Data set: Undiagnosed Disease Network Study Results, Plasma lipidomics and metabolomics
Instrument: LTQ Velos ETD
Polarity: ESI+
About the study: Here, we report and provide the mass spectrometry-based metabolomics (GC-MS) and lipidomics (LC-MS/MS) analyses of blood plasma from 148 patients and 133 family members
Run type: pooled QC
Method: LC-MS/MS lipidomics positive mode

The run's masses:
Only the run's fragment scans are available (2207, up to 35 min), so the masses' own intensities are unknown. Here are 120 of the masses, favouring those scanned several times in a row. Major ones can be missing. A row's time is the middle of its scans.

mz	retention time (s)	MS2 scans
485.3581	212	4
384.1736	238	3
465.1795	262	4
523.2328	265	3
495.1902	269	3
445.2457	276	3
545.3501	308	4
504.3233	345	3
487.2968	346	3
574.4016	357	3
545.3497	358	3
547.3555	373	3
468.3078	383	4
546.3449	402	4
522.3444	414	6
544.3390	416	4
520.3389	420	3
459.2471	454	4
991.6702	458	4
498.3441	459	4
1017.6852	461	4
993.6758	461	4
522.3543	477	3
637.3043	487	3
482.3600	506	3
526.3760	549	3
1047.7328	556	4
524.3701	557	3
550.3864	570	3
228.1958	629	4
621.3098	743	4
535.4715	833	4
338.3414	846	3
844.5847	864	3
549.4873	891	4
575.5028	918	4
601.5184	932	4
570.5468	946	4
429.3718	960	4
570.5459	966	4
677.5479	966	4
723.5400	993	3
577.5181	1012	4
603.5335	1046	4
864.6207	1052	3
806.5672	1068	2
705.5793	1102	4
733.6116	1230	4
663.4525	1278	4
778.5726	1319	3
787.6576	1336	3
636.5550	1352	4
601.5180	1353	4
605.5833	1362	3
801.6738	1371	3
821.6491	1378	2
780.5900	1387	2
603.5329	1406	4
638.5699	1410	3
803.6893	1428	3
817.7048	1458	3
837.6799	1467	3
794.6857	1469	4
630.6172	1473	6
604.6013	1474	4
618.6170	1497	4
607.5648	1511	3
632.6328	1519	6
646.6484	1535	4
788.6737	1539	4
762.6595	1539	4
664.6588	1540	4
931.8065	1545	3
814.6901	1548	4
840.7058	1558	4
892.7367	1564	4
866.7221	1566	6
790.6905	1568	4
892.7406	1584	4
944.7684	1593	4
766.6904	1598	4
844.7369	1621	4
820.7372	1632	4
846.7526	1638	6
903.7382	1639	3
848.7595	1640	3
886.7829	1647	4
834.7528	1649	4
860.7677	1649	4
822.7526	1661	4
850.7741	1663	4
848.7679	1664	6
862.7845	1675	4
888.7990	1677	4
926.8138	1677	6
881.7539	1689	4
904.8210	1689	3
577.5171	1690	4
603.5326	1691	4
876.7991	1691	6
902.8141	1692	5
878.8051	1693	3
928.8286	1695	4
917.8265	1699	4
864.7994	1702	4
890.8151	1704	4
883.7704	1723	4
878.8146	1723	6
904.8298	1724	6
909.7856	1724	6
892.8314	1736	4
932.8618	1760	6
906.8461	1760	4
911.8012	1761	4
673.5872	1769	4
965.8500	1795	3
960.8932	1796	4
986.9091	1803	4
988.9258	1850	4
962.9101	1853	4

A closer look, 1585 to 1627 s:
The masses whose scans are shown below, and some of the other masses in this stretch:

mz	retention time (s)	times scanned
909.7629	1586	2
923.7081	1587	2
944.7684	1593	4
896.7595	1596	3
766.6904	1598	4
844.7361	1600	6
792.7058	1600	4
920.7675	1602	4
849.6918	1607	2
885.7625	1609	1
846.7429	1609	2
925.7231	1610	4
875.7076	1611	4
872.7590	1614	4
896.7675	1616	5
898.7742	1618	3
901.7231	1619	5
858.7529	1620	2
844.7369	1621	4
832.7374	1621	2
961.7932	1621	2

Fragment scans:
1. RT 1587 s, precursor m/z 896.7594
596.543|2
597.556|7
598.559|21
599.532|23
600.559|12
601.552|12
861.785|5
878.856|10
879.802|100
Best ion formula, uncertain: C57H100NO6+. What was isolated is the M+2 isotope of that ion.

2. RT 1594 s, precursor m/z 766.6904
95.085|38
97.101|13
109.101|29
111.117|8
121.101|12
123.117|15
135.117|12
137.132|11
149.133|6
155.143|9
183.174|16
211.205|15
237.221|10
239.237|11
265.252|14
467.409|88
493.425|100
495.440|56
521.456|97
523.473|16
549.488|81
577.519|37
Lipid: TG 44:1 (C47H88O6, [M+NH4]+).
Assigned peaks: 577.519 = C37H69O4+ | 549.488 = C35H65O4+ | 523.473 = C33H63O4+ | 521.456 = C33H61O4+ | 495.440 = C31H59O4+ | 493.425 = C31H57O4+ | 467.409 = C29H55O4+ | 265.252 = C18H33O+ | 239.237 = C16H31O+ | 237.221 = C16H29O+ | 211.205 = C14H27O+ | 183.174 = C12H23O+ | 155.143 = C10H19O+ | 149.133 = C11H17+ | 137.132 = C10H17+ | 135.117 = C10H15+ | 123.117 = C9H15+ | 121.101 = C9H13+ | 111.117 = C8H15+ | 109.101 = C8H13+ | 97.101 = C7H13+ | 95.085 = C7H11+

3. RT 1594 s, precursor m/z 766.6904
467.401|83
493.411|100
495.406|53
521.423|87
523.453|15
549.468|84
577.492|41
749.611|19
Best ion formula, uncertain: C47H92NO6+. Much of the strong signal is not assigned to this ion.

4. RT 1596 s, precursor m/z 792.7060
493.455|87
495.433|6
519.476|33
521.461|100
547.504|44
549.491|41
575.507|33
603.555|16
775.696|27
The ion is C49H94NO6+.

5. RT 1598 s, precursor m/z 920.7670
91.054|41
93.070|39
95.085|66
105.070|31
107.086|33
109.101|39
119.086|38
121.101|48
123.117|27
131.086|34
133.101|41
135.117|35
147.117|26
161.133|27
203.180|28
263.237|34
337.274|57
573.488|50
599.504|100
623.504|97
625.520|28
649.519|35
Lipid: TG 56:8 (C59H98O6, [M+NH4]+).
Assigned peaks: 649.519 = C43H69O4+ | 625.520 = C41H69O4+ | 623.504 = C41H67O4+ | 599.504 = C39H67O4+ | 573.488 = C37H65O4+ | 337.274 = C21H37O3+ | 263.237 = C18H31O+ | 203.180 = C15H23+ | 161.133 = C12H17+ | 147.117 = C11H15+ | 135.117 = C10H15+ | 133.101 = C10H13+ | 131.086 = C10H11+ | 123.117 = C9H15+ | 121.101 = C9H13+ | 119.086 = C9H11+ | 109.101 = C8H13+ | 107.086 = C8H11+ | 105.070 = C8H9+ | 95.085 = C7H11+ | 93.070 = C7H9+ | 91.054 = C7H7+

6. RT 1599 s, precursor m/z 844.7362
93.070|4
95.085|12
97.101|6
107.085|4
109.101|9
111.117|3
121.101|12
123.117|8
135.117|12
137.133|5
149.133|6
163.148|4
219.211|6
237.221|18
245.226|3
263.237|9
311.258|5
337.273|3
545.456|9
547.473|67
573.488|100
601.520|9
Lipid: TG 50:4 (C53H94O6, [M+NH4]+).
Assigned peaks: 601.520 = C39H69O4+ | 573.488 = C37H65O4+ | 547.473 = C35H63O4+ | 545.456 = C35H61O4+ | 311.258 = C19H35O3+ | 263.237 = C18H31O+ | 237.221 = C16H29O+ | 219.211 = C16H27+ | 149.133 = C11H17+ | 137.133 = C10H17+ | 135.117 = C10H15+ | 123.117 = C9H15+ | 121.101 = C9H13+ | 109.101 = C8H13+ | 107.085 = C8H11+ | 97.101 = C7H13+ | 95.085 = C7H11+ | 93.070 = C7H9+

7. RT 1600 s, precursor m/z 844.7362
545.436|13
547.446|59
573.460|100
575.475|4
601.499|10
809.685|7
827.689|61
Best ion formula, uncertain: C53H98NO6+. Much of the strong signal is not assigned to this ion.

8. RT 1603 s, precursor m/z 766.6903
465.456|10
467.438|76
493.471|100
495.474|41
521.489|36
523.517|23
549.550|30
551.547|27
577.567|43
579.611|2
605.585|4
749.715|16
The ion is C47H92NO6+. A better scan would help confirm this.

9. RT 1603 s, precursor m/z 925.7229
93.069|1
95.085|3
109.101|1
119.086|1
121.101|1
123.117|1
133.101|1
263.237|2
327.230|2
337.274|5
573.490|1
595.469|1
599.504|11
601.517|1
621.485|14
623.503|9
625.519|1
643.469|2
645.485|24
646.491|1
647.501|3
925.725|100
Ion C59H98NaO6+, likely [M+Na]+ of C59H98O6; structure open. Likely class: Glycerolipids.
Assigned peaks: 925.725 = C59H98NaO6+ precursor | 643.469 = C41H64NaO4+ | 625.519 = C41H69O4+ | 599.504 = C39H67O4+ | 595.469 = C37H64NaO4+ | 337.274 = C21H37O3+ | 327.230 = C20H32NaO2+ | 263.237 = C18H31O+ | 133.101 = C10H13+ | 123.117 = C9H15+ | 121.101 = C9H13+ | 119.086 = C9H11+ | 109.101 = C8H13+ | 95.085 = C7H11+ | 93.069 = C7H9+

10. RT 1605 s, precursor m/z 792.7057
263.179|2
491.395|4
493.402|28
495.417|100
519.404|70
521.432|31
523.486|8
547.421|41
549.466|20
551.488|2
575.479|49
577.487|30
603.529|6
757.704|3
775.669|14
Best ion formula, uncertain: C49H94NO6+. Much of the strong signal is not assigned to this ion.

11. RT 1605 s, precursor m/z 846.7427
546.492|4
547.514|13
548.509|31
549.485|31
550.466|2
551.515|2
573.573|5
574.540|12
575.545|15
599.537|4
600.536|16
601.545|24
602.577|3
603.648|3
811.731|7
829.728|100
Best ion formula, uncertain: C53H98NO6+. What was isolated is the M+2 isotope of that ion.

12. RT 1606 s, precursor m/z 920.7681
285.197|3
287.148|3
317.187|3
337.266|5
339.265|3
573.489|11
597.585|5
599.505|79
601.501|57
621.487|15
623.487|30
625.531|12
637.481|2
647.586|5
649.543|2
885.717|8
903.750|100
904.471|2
The ion is C59H102NO6+.

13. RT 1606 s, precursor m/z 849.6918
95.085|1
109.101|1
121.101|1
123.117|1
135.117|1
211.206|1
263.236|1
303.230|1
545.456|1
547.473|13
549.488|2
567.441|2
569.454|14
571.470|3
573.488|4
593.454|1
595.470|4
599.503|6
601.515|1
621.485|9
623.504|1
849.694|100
Best ion formula, uncertain: C53H94NaO6+.
Assigned peaks: 849.694 = C53H94NaO6+ precursor | 623.504 = C41H67O4+ | 621.485 = C39H66NaO4+ | 599.503 = C39H67O4+ | 593.454 = C37H62NaO4+ | 573.488 = C37H65O4+ | 567.441 = C37H59O4+ | 549.488 = C35H65O4+ | 547.473 = C35H63O4+ | 545.456 = C35H61O4+ | 303.230 = C18H32NaO2+ | 263.236 = C18H31O+ | 211.206 = C14H27O+ | 123.117 = C9H15+ | 121.101 = C9H13+ | 109.101 = C8H13+ | 95.085 = C7H11+

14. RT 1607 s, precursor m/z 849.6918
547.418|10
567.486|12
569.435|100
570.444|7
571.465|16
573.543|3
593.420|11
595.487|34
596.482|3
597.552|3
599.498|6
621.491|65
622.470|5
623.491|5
The ion is C53H94NaO6+. A better scan would help confirm this.

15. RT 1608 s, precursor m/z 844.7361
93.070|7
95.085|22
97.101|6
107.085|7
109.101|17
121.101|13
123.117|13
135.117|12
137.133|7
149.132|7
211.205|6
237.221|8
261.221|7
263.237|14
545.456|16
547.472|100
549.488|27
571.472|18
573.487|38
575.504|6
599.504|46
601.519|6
[M+NH4]+ of TG 50:4, C53H94O6 (rule-based lipid annotation).
Assigned peaks: 601.519 = C39H69O4+ | 599.504 = C39H67O4+ | 575.504 = C37H67O4+ | 573.487 = C37H65O4+ | 571.472 = C37H63O4+ | 549.488 = C35H65O4+ | 547.472 = C35H63O4+ | 545.456 = C35H61O4+ | 263.237 = C18H31O+ | 261.221 = C18H29O+ | 237.221 = C16H29O+ | 211.205 = C14H27O+ | 149.132 = C11H17+ | 137.133 = C10H17+ | 135.117 = C10H15+ | 123.117 = C9H15+ | 121.101 = C9H13+ | 109.101 = C8H13+ | 107.085 = C8H11+ | 97.101 = C7H13+ | 95.085 = C7H11+ | 93.070 = C7H9+

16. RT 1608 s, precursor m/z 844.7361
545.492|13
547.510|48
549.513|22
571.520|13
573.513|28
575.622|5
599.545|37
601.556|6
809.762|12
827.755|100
The ion is C53H98NO6+. A better scan would help confirm this.

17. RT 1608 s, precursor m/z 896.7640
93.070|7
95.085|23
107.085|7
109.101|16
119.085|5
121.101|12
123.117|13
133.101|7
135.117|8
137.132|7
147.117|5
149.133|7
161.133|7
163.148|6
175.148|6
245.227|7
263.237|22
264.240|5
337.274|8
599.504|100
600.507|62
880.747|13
Best ion formula, uncertain: C57H102NO6+.
Assigned peaks: 599.504 = C39H67O4+ | 337.274 = C21H37O3+ | 263.237 = C18H31O+ | 245.227 = C18H29+ | 175.148 = C13H19+ | 163.148 = C12H19+ | 161.133 = C12H17+ | 149.133 = C11H17+ | 147.117 = C11H15+ | 137.132 = C10H17+ | 135.117 = C10H15+ | 133.101 = C10H13+ | 123.117 = C9H15+ | 121.101 = C9H13+ | 119.085 = C9H11+ | 109.101 = C8H13+ | 107.085 = C8H11+ | 95.085 = C7H11+ | 93.070 = C7H9+

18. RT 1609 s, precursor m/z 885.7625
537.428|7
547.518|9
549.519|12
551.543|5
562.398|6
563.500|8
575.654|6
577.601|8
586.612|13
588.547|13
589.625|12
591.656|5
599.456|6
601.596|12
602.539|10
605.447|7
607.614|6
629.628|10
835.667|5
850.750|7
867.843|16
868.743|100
Best ion formula, uncertain: C55H101N2O6+. Another ion of the same compound would help confirm this.

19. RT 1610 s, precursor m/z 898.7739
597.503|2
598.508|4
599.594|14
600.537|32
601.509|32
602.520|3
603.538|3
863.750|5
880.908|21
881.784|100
The ion is C57H102NO6+. What was isolated is the M+2 isotope of that ion.

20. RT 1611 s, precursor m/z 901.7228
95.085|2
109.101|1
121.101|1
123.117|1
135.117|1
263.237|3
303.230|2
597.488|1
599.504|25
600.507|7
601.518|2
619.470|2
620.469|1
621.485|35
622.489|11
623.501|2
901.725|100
Best ion formula, uncertain: C57H98NaO6+.
Assigned peaks: 901.725 = C57H98NaO6+ precursor | 599.504 = C39H67O4+ | 597.488 = C39H65O4+ | 303.230 = C18H32NaO2+ | 263.237 = C18H31O+ | 95.085 = C7H11+

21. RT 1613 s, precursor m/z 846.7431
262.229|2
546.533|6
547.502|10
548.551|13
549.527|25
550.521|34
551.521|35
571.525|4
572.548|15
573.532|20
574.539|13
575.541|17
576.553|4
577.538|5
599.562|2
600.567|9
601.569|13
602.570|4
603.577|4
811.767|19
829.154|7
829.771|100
Best ion formula, uncertain: C53H98NO6+. What was isolated is the M+2 isotope of that ion.

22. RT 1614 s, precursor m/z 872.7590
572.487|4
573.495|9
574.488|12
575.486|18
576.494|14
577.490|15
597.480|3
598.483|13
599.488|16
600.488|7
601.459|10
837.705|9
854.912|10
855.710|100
The ion is C55H100NO6+. What was isolated is the M+2 isotope of that ion.

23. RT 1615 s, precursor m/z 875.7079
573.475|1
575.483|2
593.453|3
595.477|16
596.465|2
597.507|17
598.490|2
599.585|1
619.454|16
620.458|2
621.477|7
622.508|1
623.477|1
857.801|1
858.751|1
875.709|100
Best ion formula, uncertain: C55H96NaO6+. A better scan would help confirm this.

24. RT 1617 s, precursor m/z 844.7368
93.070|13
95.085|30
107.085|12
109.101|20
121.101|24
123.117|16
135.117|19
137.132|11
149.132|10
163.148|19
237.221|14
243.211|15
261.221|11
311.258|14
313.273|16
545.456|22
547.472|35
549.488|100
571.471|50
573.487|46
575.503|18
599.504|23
[M+NH4]+ of TG 50:4, C53H94O6 (rule-based lipid annotation).
Assigned peaks: 599.504 = C39H67O4+ | 575.503 = C37H67O4+ | 573.487 = C37H65O4+ | 571.471 = C37H63O4+ | 549.488 = C35H65O4+ | 547.472 = C35H63O4+ | 545.456 = C35H61O4+ | 313.273 = C19H37O3+ | 311.258 = C19H35O3+ | 261.221 = C18H29O+ | 243.211 = C18H27+ | 237.221 = C16H29O+ | 163.148 = C12H19+ | 149.132 = C11H17+ | 137.132 = C10H17+ | 135.117 = C10H15+ | 123.117 = C9H15+ | 121.101 = C9H13+ | 109.101 = C8H13+ | 107.085 = C8H11+ | 95.085 = C7H11+ | 93.070 = C7H9+

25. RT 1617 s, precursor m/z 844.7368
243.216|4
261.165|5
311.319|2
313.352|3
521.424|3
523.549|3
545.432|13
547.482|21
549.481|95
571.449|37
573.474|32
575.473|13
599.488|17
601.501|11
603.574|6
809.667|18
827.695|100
The ion is C53H98NO6+. A better scan would help confirm this.

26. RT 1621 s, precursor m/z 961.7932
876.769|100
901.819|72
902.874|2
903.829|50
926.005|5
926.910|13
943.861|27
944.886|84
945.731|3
Best ion formula, uncertain: C54H110N2O9P+.

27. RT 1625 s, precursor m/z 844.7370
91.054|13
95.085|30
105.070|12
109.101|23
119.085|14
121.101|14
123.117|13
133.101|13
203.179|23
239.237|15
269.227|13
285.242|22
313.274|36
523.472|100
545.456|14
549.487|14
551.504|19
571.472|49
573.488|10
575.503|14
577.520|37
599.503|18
triacylglycerol; TG 50:4; C53H94O6; [M+NH4]+.
Assigned peaks: 599.503 = C39H67O4+ | 577.520 = C37H69O4+ | 575.503 = C37H67O4+ | 573.488 = C37H65O4+ | 571.472 = C37H63O4+ | 551.504 = C35H67O4+ | 549.487 = C35H65O4+ | 545.456 = C35H61O4+ | 523.472 = C33H63O4+ | 313.274 = C19H37O3+ | 285.242 = C17H33O3+ | 269.227 = C20H29+ | 239.237 = C16H31O+ | 203.179 = C15H23+ | 133.101 = C10H13+ | 123.117 = C9H15+ | 121.101 = C9H13+ | 119.085 = C9H11+ | 109.101 = C8H13+ | 105.070 = C8H9+ | 95.085 = C7H11+ | 91.054 = C7H7+

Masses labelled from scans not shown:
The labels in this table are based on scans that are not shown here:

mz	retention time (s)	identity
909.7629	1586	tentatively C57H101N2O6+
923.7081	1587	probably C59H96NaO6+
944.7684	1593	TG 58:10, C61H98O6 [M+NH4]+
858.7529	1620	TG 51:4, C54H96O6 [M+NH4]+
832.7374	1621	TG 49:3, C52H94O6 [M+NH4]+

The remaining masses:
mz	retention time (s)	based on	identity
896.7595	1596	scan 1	perhaps an isotope peak of C57H100NO6+
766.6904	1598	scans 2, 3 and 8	TG 44:1, C47H88O6 [M+NH4]+
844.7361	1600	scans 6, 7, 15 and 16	TG 50:4, C53H94O6 [M+NH4]+
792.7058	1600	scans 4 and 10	probably C49H94NO6+
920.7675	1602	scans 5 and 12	TG 56:8, C59H98O6 [M+NH4]+
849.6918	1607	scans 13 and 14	tentatively C53H94NaO6+
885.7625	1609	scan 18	tentatively C55H101N2O6+
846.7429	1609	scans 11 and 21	perhaps an isotope peak of C53H98NO6+
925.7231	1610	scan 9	probably C59H98O6 [M+Na]+
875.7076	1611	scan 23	tentatively C55H96NaO6+
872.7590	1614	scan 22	perhaps an isotope peak of C55H100NO6+
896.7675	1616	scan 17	tentatively C57H102NO6+
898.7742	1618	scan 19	perhaps an isotope peak of C57H102NO6+
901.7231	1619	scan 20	tentatively C57H98NaO6+
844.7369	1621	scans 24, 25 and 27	TG 50:4, C53H94O6 [M+NH4]+
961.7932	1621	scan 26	tentatively C54H110N2O9P+